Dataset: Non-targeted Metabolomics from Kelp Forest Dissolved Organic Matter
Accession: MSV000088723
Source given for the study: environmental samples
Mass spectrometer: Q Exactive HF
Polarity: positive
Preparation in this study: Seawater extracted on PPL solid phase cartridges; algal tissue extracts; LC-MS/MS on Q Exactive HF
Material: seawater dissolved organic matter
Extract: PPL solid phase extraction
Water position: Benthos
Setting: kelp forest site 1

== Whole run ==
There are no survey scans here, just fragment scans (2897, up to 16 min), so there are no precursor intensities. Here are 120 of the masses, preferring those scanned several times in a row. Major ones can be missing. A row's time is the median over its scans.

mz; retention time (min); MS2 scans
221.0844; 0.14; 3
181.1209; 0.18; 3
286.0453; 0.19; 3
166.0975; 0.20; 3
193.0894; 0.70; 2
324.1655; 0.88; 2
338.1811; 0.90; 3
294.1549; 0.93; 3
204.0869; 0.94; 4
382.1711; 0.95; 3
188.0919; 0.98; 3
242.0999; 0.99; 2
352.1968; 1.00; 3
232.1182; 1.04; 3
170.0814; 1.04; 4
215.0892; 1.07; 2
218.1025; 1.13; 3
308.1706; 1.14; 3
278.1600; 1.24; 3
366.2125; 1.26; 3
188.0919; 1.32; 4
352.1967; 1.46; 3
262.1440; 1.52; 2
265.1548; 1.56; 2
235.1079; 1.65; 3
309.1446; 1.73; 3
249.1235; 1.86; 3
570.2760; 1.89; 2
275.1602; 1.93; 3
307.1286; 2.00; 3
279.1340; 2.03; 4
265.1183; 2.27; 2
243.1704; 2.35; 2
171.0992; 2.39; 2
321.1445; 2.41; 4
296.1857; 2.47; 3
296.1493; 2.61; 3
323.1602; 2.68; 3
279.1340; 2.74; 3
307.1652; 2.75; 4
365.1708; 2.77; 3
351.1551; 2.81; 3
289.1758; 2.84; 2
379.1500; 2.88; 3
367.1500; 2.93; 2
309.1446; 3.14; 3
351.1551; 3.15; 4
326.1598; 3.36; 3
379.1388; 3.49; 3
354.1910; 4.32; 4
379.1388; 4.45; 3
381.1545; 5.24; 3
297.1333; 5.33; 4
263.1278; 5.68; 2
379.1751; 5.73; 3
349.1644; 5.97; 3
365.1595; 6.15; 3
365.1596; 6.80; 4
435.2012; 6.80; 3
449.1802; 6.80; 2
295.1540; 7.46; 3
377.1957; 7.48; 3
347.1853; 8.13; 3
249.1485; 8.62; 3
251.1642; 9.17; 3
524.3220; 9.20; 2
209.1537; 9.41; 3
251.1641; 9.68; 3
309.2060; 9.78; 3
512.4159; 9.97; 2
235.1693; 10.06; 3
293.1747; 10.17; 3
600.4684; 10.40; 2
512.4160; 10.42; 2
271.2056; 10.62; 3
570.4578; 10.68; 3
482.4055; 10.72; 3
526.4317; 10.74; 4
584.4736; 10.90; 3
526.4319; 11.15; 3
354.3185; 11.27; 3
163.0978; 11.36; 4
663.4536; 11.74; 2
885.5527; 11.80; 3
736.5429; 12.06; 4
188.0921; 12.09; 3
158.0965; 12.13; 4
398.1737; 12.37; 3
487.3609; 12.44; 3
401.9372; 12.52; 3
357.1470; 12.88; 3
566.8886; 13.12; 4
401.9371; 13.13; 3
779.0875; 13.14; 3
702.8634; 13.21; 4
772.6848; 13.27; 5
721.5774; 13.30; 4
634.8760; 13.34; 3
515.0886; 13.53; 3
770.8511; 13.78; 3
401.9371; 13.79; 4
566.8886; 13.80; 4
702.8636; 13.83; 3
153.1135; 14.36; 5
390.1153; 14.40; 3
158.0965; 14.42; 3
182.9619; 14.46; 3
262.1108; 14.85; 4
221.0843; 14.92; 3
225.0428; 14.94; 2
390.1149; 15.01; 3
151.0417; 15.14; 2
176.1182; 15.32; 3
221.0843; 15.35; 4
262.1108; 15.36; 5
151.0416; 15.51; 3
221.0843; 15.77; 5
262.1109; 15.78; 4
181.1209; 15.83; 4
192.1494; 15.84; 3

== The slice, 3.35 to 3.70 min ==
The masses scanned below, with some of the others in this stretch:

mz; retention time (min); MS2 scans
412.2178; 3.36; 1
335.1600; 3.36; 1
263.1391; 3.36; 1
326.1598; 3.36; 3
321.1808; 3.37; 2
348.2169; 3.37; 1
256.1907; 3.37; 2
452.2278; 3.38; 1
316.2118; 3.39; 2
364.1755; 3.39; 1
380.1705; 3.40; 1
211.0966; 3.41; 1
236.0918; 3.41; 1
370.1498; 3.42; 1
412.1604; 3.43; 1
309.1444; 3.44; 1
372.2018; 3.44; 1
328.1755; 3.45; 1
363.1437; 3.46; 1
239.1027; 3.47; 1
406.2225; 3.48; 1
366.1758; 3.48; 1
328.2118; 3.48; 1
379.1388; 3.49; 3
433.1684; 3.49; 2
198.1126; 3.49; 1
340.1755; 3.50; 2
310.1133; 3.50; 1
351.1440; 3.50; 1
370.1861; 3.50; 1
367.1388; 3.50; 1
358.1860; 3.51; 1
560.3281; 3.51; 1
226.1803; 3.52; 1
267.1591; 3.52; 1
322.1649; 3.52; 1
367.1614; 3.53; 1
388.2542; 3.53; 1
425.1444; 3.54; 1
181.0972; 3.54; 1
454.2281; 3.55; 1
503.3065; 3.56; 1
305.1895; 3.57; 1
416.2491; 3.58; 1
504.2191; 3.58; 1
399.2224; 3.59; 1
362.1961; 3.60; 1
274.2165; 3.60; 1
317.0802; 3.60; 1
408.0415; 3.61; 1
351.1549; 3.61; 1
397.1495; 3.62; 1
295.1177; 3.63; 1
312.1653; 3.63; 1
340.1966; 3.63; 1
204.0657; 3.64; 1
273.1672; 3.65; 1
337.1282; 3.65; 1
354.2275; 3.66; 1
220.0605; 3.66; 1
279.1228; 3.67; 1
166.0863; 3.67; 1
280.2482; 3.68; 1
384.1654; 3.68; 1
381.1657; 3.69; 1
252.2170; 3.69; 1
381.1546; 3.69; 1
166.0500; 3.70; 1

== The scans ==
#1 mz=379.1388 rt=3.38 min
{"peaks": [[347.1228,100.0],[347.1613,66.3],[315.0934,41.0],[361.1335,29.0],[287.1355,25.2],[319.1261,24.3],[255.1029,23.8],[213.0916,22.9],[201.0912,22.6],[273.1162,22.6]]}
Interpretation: Ion formula probably C19H23O8+.

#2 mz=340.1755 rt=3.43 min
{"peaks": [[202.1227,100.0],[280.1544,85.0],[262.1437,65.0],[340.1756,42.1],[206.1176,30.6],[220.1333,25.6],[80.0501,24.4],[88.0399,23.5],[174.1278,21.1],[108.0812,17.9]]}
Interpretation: Ion C17H26NO6+, likely [M+H]+ of C17H25NO6; structure open.
Fragment ions: m/z 340.1756 C17H26NO6+ precursor | m/z 280.1544 C15H22NO4+ loss of C2H4O2 | m/z 262.1437 C15H20NO3+ loss of C2H6O3 | m/z 220.1333 C13H18NO2+ | m/z 206.1176 C12H16NO2+ | m/z 202.1227 C13H16NO+ | m/z 174.1278 C12H16N+ | m/z 108.0812 C7H10N+ | m/z 88.0399 C3H6NO2+ | m/z 80.0501 C5H6N+

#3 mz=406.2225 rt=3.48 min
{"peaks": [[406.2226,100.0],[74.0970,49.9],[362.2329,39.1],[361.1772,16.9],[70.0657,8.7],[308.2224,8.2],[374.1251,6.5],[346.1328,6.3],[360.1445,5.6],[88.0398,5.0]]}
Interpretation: Neutral losses: CO2 to 362.2329. By mass alone: 88.0398 C3H6NO2+, 74.0970 C4H12N+, 70.0657 C4H8N+. Possible markers: 70.0657 (proline immonium).

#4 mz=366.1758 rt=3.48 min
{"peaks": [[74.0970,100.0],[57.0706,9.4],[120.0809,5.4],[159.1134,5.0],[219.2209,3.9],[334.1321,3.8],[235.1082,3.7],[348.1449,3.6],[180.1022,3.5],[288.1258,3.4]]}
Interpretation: By mass alone: 120.0809 C8H10N+, 74.0970 C4H12N+. Candidate ion formulas, none certain: C15H28NO9+ 0.59.

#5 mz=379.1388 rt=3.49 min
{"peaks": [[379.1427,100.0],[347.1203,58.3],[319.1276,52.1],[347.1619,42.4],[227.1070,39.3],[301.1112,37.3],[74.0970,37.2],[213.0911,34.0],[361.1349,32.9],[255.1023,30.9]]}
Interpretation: Ion formula probably C19H23O8+.
Fragment ions: m/z 379.1427 C19H23O8+ precursor | m/z 255.1023 C16H15O3+ | m/z 227.1070 C15H15O2+ | m/z 213.0911 C14H13O2+

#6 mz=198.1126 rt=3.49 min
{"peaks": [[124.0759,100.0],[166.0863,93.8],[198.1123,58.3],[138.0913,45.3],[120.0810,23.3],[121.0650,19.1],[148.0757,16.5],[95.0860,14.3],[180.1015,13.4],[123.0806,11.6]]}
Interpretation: Ion formula C10H16NO3+; adduct and structure open.
Fragment ions: m/z 198.1123 C10H16NO3+ precursor | m/z 180.1015 C10H14NO2+ loss of H2O | m/z 166.0863 C9H12NO2+ loss of CH4O | m/z 148.0757 C9H10NO+ | m/z 138.0913 C8H12NO+ loss of C2H4O2 | m/z 124.0759 C7H10NO+ loss of C3H6O2 | m/z 123.0806 C8H11O+ loss of C2H5NO2 | m/z 121.0650 C8H9O+ loss of C2H7NO2 | m/z 120.0810 C8H10N+ loss of C2H6O3 | m/z 95.0860 C7H11+

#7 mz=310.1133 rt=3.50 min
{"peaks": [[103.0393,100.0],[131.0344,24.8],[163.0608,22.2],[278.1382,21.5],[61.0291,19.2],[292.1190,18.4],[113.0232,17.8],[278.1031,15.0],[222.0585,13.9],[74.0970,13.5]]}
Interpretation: Ion formula probably C11H20NO9+.
Fragment ions: m/z 163.0608 C6H11O5+ | m/z 131.0344 C5H7O4+ | m/z 113.0232 C5H5O3+ | m/z 103.0393 C4H7O3+ | m/z 61.0291 C2H5O2+

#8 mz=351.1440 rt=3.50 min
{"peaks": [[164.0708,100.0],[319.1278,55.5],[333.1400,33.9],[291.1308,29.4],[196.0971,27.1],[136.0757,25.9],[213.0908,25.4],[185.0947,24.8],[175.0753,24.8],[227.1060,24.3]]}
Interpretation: By mass alone: 136.0757 C8H10NO+. Possible markers: 136.0757 (tyrosine immonium).

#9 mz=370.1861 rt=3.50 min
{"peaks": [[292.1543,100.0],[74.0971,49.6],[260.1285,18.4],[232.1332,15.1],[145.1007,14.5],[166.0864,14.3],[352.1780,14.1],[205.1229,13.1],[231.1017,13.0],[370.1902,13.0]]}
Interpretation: Ion C18H28NO7+, likely [M+H]+ of C18H27NO7; structure open.
Fragment ions: m/z 370.1902 C18H28NO7+ precursor | m/z 292.1543 C16H22NO4+ loss of C2H6O3 | m/z 260.1285 C15H18NO3+ | m/z 232.1332 C14H18NO2+ | m/z 205.1229 C13H17O2+ | m/z 166.0864 C9H12NO2+ | m/z 145.1007 C11H13+ | m/z 74.0971 C4H12N+

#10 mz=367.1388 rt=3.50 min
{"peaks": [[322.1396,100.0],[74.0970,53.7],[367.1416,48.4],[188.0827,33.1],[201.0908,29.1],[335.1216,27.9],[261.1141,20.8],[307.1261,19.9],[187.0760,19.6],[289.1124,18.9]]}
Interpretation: Ion C18H23O8+, likely [M+H]+ of C18H22O8; structure open.
Fragment ions: m/z 367.1416 C18H23O8+ precursor | m/z 201.0908 C13H13O2+ | m/z 188.0827 C12H12O2+• | m/z 187.0760 C12H11O2+

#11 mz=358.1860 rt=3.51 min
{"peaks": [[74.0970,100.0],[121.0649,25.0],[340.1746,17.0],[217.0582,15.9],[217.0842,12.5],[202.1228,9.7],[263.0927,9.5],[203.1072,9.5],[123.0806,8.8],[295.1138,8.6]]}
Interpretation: Ion formula probably C17H28NO7+.
Fragment ions: m/z 263.0927 C14H15O5+ | m/z 217.0582 C8H11NO6+• | m/z 123.0806 C8H11O+ | m/z 121.0649 C8H9O+ | m/z 74.0970 C4H12N+

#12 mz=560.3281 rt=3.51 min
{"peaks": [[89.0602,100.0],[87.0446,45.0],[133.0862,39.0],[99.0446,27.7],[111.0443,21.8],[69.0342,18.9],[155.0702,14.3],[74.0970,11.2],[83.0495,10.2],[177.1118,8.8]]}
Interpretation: Ion C24H50NO13+, likely [M+NH4]+ of C24H46O13; structure open.
Fragment ions: m/z 177.1118 C8H17O4+ | m/z 155.0702 C8H11O3+ | m/z 133.0862 C6H13O3+ | m/z 111.0443 C6H7O2+ | m/z 99.0446 C5H7O2+ | m/z 89.0602 C4H9O2+ | m/z 87.0446 C4H7O2+ | m/z 83.0495 C5H7O+ | m/z 69.0342 C4H5O+

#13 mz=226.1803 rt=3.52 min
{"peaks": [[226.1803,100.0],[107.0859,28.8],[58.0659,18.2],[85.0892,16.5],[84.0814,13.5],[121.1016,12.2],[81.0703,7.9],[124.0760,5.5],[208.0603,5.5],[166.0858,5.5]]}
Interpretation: Ion formula C13H24NO2+; adduct and structure open.
Fragment ions: m/z 226.1803 C13H24NO2+ precursor | m/z 124.0760 C7H10NO+ | m/z 121.1016 C9H13+ | m/z 107.0859 C8H11+ | m/z 84.0814 C5H10N+ | m/z 81.0703 C6H9+ | m/z 58.0659 C3H8N+

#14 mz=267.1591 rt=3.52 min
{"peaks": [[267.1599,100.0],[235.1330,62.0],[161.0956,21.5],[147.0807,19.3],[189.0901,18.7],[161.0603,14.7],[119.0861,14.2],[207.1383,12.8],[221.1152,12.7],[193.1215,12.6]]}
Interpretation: Ion formula C15H23O4+; adduct and structure open.
Fragment ions: m/z 267.1599 C15H23O4+ precursor | m/z 235.1330 C14H19O3+ loss of CH4O | m/z 207.1383 C13H19O2+ loss of C2H4O2 | m/z 161.0956 C11H13O+ | m/z 147.0807 C10H11O+ | m/z 119.0861 C9H11+

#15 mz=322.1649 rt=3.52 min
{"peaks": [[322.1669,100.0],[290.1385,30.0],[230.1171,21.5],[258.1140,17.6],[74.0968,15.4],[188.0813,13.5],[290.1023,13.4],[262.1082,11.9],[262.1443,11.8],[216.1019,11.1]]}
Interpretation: Ion formula C17H24NO5+; adduct and structure open.
Fragment ions: m/z 322.1669 C17H24NO5+ precursor | m/z 290.1385 C16H20NO4+ loss of CH4O | m/z 262.1443 C15H20NO3+ loss of C2H4O2 | m/z 262.1082 C14H16NO4+ loss of C3H8O | m/z 258.1140 C15H16NO3+ | m/z 230.1171 C14H16NO2+ loss of C3H8O3 | m/z 216.1019 C13H14NO2+ | m/z 74.0968 C4H12N+

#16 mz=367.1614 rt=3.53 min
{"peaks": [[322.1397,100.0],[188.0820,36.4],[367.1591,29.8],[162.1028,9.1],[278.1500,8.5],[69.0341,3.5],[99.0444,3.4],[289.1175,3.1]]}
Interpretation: Ion formula probably C16H23N4O6+.
Fragment ions: m/z 367.1591 C16H23N4O6+ precursor | m/z 322.1397 C15H20N3O5+ loss of CH3NO | m/z 278.1500 C14H20N3O3+ loss of C2H3NO3 | m/z 188.0820 C10H10N3O+ | m/z 162.1028 C9H12N3+

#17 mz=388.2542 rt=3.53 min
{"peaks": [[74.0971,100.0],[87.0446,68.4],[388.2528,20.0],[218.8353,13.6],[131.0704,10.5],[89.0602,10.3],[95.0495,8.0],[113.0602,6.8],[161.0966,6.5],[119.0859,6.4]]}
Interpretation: Ion formula probably C16H38NO9+.
Fragment ions: m/z 388.2528 C16H38NO9+ precursor | m/z 161.0966 C11H13O+ | m/z 131.0704 C6H11O3+ | m/z 119.0859 C9H11+ | m/z 113.0602 C6H9O2+ | m/z 95.0495 C6H7O+ | m/z 89.0602 C4H9O2+ | m/z 87.0446 C4H7O2+

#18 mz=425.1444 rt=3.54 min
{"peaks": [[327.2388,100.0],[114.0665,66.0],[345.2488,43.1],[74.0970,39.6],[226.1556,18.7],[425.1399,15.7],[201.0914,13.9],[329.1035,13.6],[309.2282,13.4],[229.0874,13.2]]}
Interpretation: Ion formula probably C20H25O10+.

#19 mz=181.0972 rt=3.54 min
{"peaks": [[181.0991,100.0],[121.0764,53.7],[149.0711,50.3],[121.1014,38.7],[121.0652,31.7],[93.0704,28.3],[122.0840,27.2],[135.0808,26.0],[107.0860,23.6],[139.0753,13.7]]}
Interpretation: Neutral losses: CH4O to 149.0711, C2H4O2 to 121.0764. Candidate ion formulas, none certain: C9H13N2O2+ 0.76. Assuming C9H13N2O2+: assigned product ions: 149.0711 C8H9N2O+, 139.0753 C8H11O2+, 121.0764 C7H9N2+, 121.0652 C8H9O+, 107.0860 C8H11+, 93.0704 C7H9+.

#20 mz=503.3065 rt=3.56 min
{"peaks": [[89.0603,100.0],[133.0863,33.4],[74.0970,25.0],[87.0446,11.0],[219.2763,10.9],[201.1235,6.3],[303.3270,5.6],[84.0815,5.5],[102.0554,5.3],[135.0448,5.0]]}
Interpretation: [M+H]+ of C22H46O12; best candidate, uncertain: undecaethylene glycol, OCCOCCOCCOCCOCCOCCOCCOCCOCCOCCOCCO. This ion alone may not settle the call.
Fragment ions: m/z 135.0448 C8H7O2+ | m/z 133.0863 C6H13O3+ | m/z 89.0603 C4H9O2+ | m/z 87.0446 C4H7O2+

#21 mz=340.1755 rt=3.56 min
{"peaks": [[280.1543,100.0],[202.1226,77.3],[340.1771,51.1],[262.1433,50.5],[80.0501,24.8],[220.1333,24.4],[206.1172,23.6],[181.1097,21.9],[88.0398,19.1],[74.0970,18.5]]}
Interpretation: Ion C17H26NO6+, likely [M+H]+ of C17H25NO6; structure open.
Fragment ions: m/z 340.1771 C17H26NO6+ precursor | m/z 280.1543 C15H22NO4+ loss of C2H4O2 | m/z 262.1433 C15H20NO3+ loss of C2H6O3 | m/z 220.1333 C13H18NO2+ | m/z 206.1172 C12H16NO2+ | m/z 202.1226 C13H16NO+ | m/z 181.1097 C10H15NO2+• | m/z 88.0398 C3H6NO2+ | m/z 80.0501 C5H6N+ | m/z 74.0970 C4H12N+

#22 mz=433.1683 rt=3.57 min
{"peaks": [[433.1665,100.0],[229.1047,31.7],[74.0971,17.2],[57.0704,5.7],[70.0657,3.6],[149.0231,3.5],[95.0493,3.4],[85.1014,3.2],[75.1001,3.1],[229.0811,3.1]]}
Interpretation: By mass alone: 95.0493 C6H7O+, 85.1014 C6H13+, 70.0657 C4H8N+, 57.0704 C4H9+.

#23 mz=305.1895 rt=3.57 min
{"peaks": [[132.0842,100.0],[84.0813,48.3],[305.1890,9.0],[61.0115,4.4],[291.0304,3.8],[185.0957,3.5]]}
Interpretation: By mass alone: 84.0813 C5H10N+. Possible markers: 84.0813 (lysine or pipecolate immonium). Candidate ion formulas, none certain: C14H29N2O3S+ 0.18.

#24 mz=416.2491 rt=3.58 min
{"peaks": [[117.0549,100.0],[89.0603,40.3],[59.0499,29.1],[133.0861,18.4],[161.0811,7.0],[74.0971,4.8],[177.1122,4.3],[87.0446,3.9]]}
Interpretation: Likely COC(=O)COCCOCCOCCOCCOCCOCCOCCO (C17H34O10, [M+NH4]+).
Candidates for C17H34O10 [M+NH4]+, with the chance of each: COC(=O)COCCOCCOCCOCCOCCOCCOCCO, p=0.70 | O=C(O)CCOCCOCCOCCOCCOCCOCCOCCO, p=0.04 | other, p=0.26
Fragment ions: m/z 177.1122 C8H17O4+ (piece *CCOCCOCCOCCO) | m/z 161.0811 C7H13O4+ | m/z 133.0861 C6H13O3+ (piece *CCOCCOCCO) | m/z 117.0549 C5H9O3+ | m/z 89.0603 C4H9O2+ (piece *CCOCCO) | m/z 59.0499 C3H7O+

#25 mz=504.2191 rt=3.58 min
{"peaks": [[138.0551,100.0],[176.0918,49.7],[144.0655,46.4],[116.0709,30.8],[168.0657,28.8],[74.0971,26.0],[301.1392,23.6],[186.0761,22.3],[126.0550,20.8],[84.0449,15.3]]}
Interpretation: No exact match. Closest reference: (anNAM)-Ae, CC(=O)NC1C2OCC(O2)C(O)C1OC(C)C(=O)NC(C)C(=O)NC(CCC(=O)O)C(=O)O ([M+H]+ 476.1875), shifted by +28.0313 (+C2H4). So [M+H]+ of C21H33N3O11. The formula is firmer than the structure.
Fragment ions: m/z 301.1392 C13H21N2O6+ | m/z 186.0761 C8H12NO4+ | m/z 176.0918 C7H14NO4+ | m/z 168.0657 C8H10NO3+ | m/z 144.0655 C6H10NO3+ | m/z 138.0551 C7H8NO2+ | m/z 126.0550 C6H8NO2+ | m/z 116.0709 C5H10NO2+

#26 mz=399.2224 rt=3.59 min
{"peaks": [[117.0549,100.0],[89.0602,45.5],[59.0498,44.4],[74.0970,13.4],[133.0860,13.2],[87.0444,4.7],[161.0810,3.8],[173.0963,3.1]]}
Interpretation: Comes out with scan 24, and together they fit one molecule, C17H34O10, as [M+NH4]+ there and [M+H]+ here. [M+H]+ of C17H34O10; a weak lead is COC(=O)COCCOCCOCCOCCOCCOCCOCCO or something close to it.
Candidates for C17H34O10 [M+H]+, with the chance of each: COC(=O)COCCOCCOCCOCCOCCOCCOCCO, p=0.37 | O=C(O)CCOCCOCCOCCOCCOCCOCCOCCO, p=0.08 | other, p=0.55
Fragment ions: m/z 133.0860 C6H13O3+ | m/z 117.0549 C5H9O3+ | m/z 89.0602 C4H9O2+ | m/z 87.0444 C4H7O2+ | m/z 59.0498 C3H7O+

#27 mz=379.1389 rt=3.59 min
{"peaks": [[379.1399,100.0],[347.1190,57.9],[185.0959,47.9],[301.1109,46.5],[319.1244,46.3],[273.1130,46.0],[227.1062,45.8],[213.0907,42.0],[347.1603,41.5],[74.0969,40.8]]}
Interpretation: Ion C19H23O8+, likely [M+H]+ of C19H22O8; structure open. A better scan would help confirm this.
Fragment ions: m/z 379.1399 C19H23O8+ precursor | m/z 273.1130 C16H17O4+ | m/z 227.1062 C15H15O2+ | m/z 213.0907 C14H13O2+ | m/z 185.0959 C13H13O+

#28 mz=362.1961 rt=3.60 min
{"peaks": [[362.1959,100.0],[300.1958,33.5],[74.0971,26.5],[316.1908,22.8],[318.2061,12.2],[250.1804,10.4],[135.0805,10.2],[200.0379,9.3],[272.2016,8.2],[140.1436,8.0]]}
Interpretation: Ion C20H28NO5+, likely [M+H]+ of C20H27NO5; structure open.
Fragment ions: m/z 362.1959 C20H28NO5+ precursor | m/z 318.2061 C19H28NO3+ loss of CO2 | m/z 316.1908 C19H26NO3+ loss of CH2O2 | m/z 300.1958 C19H26NO2+ loss of CH2O3 | m/z 272.2016 C18H26NO+ loss of C2H2O4 | m/z 250.1804 C15H24NO2+ | m/z 140.1436 C9H18N+ | m/z 135.0805 C9H11O+ | m/z 74.0971 C4H12N+

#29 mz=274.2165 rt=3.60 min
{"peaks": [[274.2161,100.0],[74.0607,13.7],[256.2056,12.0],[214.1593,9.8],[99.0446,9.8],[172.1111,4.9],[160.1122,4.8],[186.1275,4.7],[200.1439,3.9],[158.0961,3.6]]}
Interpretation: Ion C18H28NO+, likely [M+H]+ of C18H27NO; structure open.
Fragment ions: m/z 274.2161 C18H28NO+ precursor | m/z 256.2056 C18H26N+ loss of H2O | m/z 214.1593 C15H20N+ loss of C3H8O | m/z 200.1439 C14H18N+ loss of C4H10O | m/z 186.1275 C13H16N+ loss of C5H12O | m/z 160.1122 C11H14N+ | m/z 158.0961 C11H12N+ | m/z 74.0607 C3H8NO+

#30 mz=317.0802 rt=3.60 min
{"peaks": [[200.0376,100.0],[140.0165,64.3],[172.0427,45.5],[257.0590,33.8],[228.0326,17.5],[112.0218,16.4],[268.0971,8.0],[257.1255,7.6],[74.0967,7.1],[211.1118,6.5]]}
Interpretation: Ion C12H17N2O6S+, likely [M+H]+ of C12H16N2O6S; structure open. Likely class: Carboxylic acids and derivatives.
Fragment ions: m/z 257.0590 C10H13N2O4S+ loss of C2H4O2 | m/z 228.0326 C9H10NO4S+ loss of C3H7NO2 | m/z 200.0376 C8H10NO3S+ | m/z 172.0427 C7H10NO2S+ | m/z 140.0165 C6H6NOS+ | m/z 112.0218 C5H6NS+ | m/z 74.0967 C4H12N+

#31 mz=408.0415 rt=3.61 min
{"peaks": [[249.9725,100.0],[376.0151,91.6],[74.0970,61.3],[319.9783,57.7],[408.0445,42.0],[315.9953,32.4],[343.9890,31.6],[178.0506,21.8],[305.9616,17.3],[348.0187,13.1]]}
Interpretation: Neutral losses: CH4O to 376.0151. By mass alone: 74.0970 C4H12N+. Candidate ion formulas, none certain: C10H16N3NaO11P+ 0.08.

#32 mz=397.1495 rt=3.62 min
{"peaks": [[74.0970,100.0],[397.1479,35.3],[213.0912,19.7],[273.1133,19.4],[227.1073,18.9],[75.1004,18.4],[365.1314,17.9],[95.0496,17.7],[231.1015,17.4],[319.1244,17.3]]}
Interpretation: Ion formula probably C19H25O9+.
Candidates for C19H24O9 [M+H]+, with the chance of each: CC1=CC2OC3C(OC(=O)CCC(=O)O)CC(C)(C34CO4)C2(CO)C(O)C1=O, p=0.13 | CC(=O)OC1C(=O)C(C)=CC2OC3C(O)C(OC(C)=O)C(C)(C34CO4)C21CO, p=0.10 | other, p=0.77
Fragment ions: m/z 397.1479 C19H25O9+ precursor | m/z 273.1133 C16H17O4+ | m/z 231.1015 C14H15O3+ | m/z 227.1073 C15H15O2+ | m/z 213.0912 C14H13O2+ | m/z 95.0496 C6H7O+

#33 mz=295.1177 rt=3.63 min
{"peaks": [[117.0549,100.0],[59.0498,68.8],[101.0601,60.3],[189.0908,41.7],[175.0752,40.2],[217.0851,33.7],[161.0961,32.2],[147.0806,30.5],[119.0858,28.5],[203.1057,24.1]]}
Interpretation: Ion C15H19O6+, likely [M+H]+ of C15H18O6; structure open.
Fragment ions: m/z 189.0908 C12H13O2+ | m/z 175.0752 C11H11O2+ | m/z 161.0961 C11H13O+ | m/z 147.0806 C10H11O+ | m/z 119.0858 C9H11+ | m/z 117.0549 C5H9O3+ | m/z 101.0601 C5H9O2+ | m/z 59.0498 C3H7O+

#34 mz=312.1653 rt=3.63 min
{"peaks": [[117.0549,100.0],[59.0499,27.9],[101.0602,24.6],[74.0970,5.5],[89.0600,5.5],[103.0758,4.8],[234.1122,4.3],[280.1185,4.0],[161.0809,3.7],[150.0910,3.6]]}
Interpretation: Ion C12H26NO8+, likely [M+NH4]+ of C12H22O8; structure open.
Candidates for C12H22O8 [M+NH4]+, with the chance of each: COC(=O)COCCOCCOCCOCC(=O)OC, p=0.09 | CC(O)C(=O)OCCOCCOCCOC(=O)C(C)O, p=0.08 | O=C(O)CCOCCOCCOCCOCCC(=O)O, p=0.06 | COCC(=O)OCCOCCOCCOC(=O)COC, p=0.04 | other, p=0.73
Fragment ions: m/z 117.0549 C5H9O3+ | m/z 103.0758 C5H11O2+ | m/z 101.0602 C5H9O2+ | m/z 89.0600 C4H9O2+ | m/z 59.0499 C3H7O+

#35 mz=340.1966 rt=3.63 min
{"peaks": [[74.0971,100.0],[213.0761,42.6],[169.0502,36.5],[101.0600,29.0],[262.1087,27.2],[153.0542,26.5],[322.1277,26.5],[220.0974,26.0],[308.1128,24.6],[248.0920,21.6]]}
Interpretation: By mass alone: 101.0600 C5H9O2+, 74.0971 C4H12N+.

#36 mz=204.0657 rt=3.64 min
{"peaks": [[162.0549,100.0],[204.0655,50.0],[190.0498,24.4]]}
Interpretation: Ion formula C11H10NO3+; adduct and structure open.
Fragment ions: m/z 204.0655 C11H10NO3+ precursor | m/z 190.0498 C10H8NO3+ loss of CH2 | m/z 162.0549 C9H8NO2+ loss of C2H2O

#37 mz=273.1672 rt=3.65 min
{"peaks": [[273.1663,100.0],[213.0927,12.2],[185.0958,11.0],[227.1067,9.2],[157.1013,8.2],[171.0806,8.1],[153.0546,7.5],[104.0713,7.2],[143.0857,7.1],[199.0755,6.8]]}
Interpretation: Ion formula probably C12H26NaO5+. This ion alone may not settle the call.

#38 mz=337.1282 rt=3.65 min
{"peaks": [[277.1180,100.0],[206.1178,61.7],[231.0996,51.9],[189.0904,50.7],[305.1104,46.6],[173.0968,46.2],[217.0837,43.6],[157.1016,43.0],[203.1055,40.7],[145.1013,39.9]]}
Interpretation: By mass alone: 157.1016 C12H13+, 145.1013 C11H13+.

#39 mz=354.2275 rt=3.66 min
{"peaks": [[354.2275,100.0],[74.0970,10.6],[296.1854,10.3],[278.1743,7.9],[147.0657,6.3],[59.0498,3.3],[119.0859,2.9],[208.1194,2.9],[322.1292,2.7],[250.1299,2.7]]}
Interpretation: Ion formula probably C19H32NO5+.
Fragment ions: m/z 354.2275 C19H32NO5+ precursor | m/z 296.1854 C16H26NO4+ loss of C3H6O | m/z 147.0657 C6H11O4+ | m/z 119.0859 C9H11+ | m/z 74.0970 C4H12N+ | m/z 59.0498 C3H7O+

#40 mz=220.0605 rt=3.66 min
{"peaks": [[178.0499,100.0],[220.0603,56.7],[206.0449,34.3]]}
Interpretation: Ion C11H10NO4+, likely [M+H]+ of C11H9NO4; structure open.
Fragment ions: m/z 220.0603 C11H10NO4+ precursor | m/z 206.0449 C10H8NO4+ loss of CH2 | m/z 178.0499 C9H8NO3+ loss of C2H2O

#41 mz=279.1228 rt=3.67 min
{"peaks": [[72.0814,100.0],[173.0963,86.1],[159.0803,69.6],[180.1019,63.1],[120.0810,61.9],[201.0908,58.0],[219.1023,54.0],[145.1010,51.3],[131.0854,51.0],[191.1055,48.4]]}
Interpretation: Neutral losses: C2H4O2 to 219.1023. By mass alone: 159.0803 C11H11O+, 145.1010 C11H13+, 131.0854 C10H11+, 120.0810 C8H10N+, 72.0814 C4H10N+. Possible markers: 120.0810 (phenylalanine immonium).

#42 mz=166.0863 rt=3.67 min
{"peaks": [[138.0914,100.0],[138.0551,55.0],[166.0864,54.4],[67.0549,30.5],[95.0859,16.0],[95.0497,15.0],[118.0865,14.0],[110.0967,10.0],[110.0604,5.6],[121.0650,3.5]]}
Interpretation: Ion formula C9H12NO2+; adduct and structure open.
Candidates for C9H13NO3 [M+H-H2O]+, with the chance of each: 2-(hex-5-ynoylamino)propanoic acid, C#CCCCC(=O)NC(C)C(=O)O, p=0.31 | other, p=0.69
Fragment ions: m/z 166.0864 C9H12NO2+ precursor | m/z 138.0914 C8H12NO+ loss of CO | m/z 138.0551 C7H8NO2+ loss of C2H4 | m/z 110.0967 C7H12N+ loss of C2O2 | m/z 110.0604 C6H8NO+ loss of C3H4O | m/z 95.0859 C7H11+ loss of C2HNO2 | m/z 95.0497 C6H7O+ loss of C3H5NO | m/z 67.0549 C5H7+ loss of C4H5NO2

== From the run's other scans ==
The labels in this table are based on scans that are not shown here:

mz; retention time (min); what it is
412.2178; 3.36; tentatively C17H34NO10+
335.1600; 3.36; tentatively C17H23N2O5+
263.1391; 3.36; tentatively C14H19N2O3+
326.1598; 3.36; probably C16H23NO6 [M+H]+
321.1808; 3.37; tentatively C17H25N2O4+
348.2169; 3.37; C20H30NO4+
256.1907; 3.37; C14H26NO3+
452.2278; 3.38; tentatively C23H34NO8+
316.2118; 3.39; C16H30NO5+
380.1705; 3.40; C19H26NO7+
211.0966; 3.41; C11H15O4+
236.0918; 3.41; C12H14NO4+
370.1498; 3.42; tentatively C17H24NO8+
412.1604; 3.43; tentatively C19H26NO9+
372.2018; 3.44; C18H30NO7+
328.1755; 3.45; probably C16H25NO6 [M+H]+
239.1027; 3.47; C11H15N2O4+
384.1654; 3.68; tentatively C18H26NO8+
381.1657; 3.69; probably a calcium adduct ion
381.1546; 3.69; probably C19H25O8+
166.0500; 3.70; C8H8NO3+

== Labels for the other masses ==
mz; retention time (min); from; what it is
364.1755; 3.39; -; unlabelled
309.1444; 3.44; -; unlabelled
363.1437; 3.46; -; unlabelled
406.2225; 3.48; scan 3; unlabelled
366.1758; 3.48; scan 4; unlabelled
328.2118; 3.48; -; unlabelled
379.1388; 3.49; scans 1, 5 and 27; probably C19H22O8 [M+H]+
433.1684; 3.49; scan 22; unlabelled
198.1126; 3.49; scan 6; C10H16NO3+
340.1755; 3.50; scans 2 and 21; probably C17H25NO6 [M+H]+
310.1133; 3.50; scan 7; tentatively C11H20NO9+
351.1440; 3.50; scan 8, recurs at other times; unlabelled (perhaps background, or a peak's tail)
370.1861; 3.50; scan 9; probably C18H27NO7 [M+H]+
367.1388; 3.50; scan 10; probably C18H22O8 [M+H]+
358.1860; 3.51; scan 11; tentatively C17H28NO7+
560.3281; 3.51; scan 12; probably C24H46O13 [M+NH4]+
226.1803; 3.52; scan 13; C13H24NO2+
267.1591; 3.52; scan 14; C15H23O4+
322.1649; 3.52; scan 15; C17H24NO5+
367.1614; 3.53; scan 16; tentatively C16H23N4O6+
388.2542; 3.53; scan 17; tentatively C16H38NO9+
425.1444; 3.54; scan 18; tentatively C20H25O10+
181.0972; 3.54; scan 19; unlabelled
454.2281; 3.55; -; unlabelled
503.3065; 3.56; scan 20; tentatively undecaethylene glycol, C22H46O12 [M+H]+, usually a lab contaminant
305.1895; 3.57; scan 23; unlabelled
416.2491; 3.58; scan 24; likely COC(=O)COCCOCCOCCOCCOCCOCCOCCO, C17H34O10 [M+NH4]+, usually a lab contaminant
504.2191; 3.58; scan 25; probably C21H33N3O11 [M+H]+
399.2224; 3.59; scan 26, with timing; probably [M+H]+ of the molecule that gives 416.2491 (likely COC(=O)COCCOCCOCCOCCOCCOCCOCCO), usually a lab contaminant
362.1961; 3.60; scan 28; probably C20H27NO5 [M+H]+
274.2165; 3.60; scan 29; probably C18H27NO [M+H]+
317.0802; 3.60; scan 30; probably C12H16N2O6S [M+H]+
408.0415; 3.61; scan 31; unlabelled
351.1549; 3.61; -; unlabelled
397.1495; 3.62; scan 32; tentatively C19H25O9+
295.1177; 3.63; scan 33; probably C15H18O6 [M+H]+
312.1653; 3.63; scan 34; probably C12H22O8 [M+NH4]+, in a PEG-type series, so probably a contaminant
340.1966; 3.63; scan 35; unlabelled
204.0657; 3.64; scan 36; C11H10NO3+
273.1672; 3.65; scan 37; tentatively C12H26NaO5+
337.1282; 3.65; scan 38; unlabelled
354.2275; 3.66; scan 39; tentatively C19H32NO5+
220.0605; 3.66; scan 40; probably C11H9NO4 [M+H]+
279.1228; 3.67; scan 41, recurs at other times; unlabelled (perhaps background, or a peak's tail)
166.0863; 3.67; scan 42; C9H12NO2+
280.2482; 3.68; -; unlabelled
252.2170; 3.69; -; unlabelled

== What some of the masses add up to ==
- At 3.58 min, 2 masses probably come from one molecule, likely COC(=O)COCCOCCOCCOCCOCCOCCOCCO (C17H34O10), usually a lab contaminant: 416.2491 [M+NH4]+ and 399.2224 [M+H]+.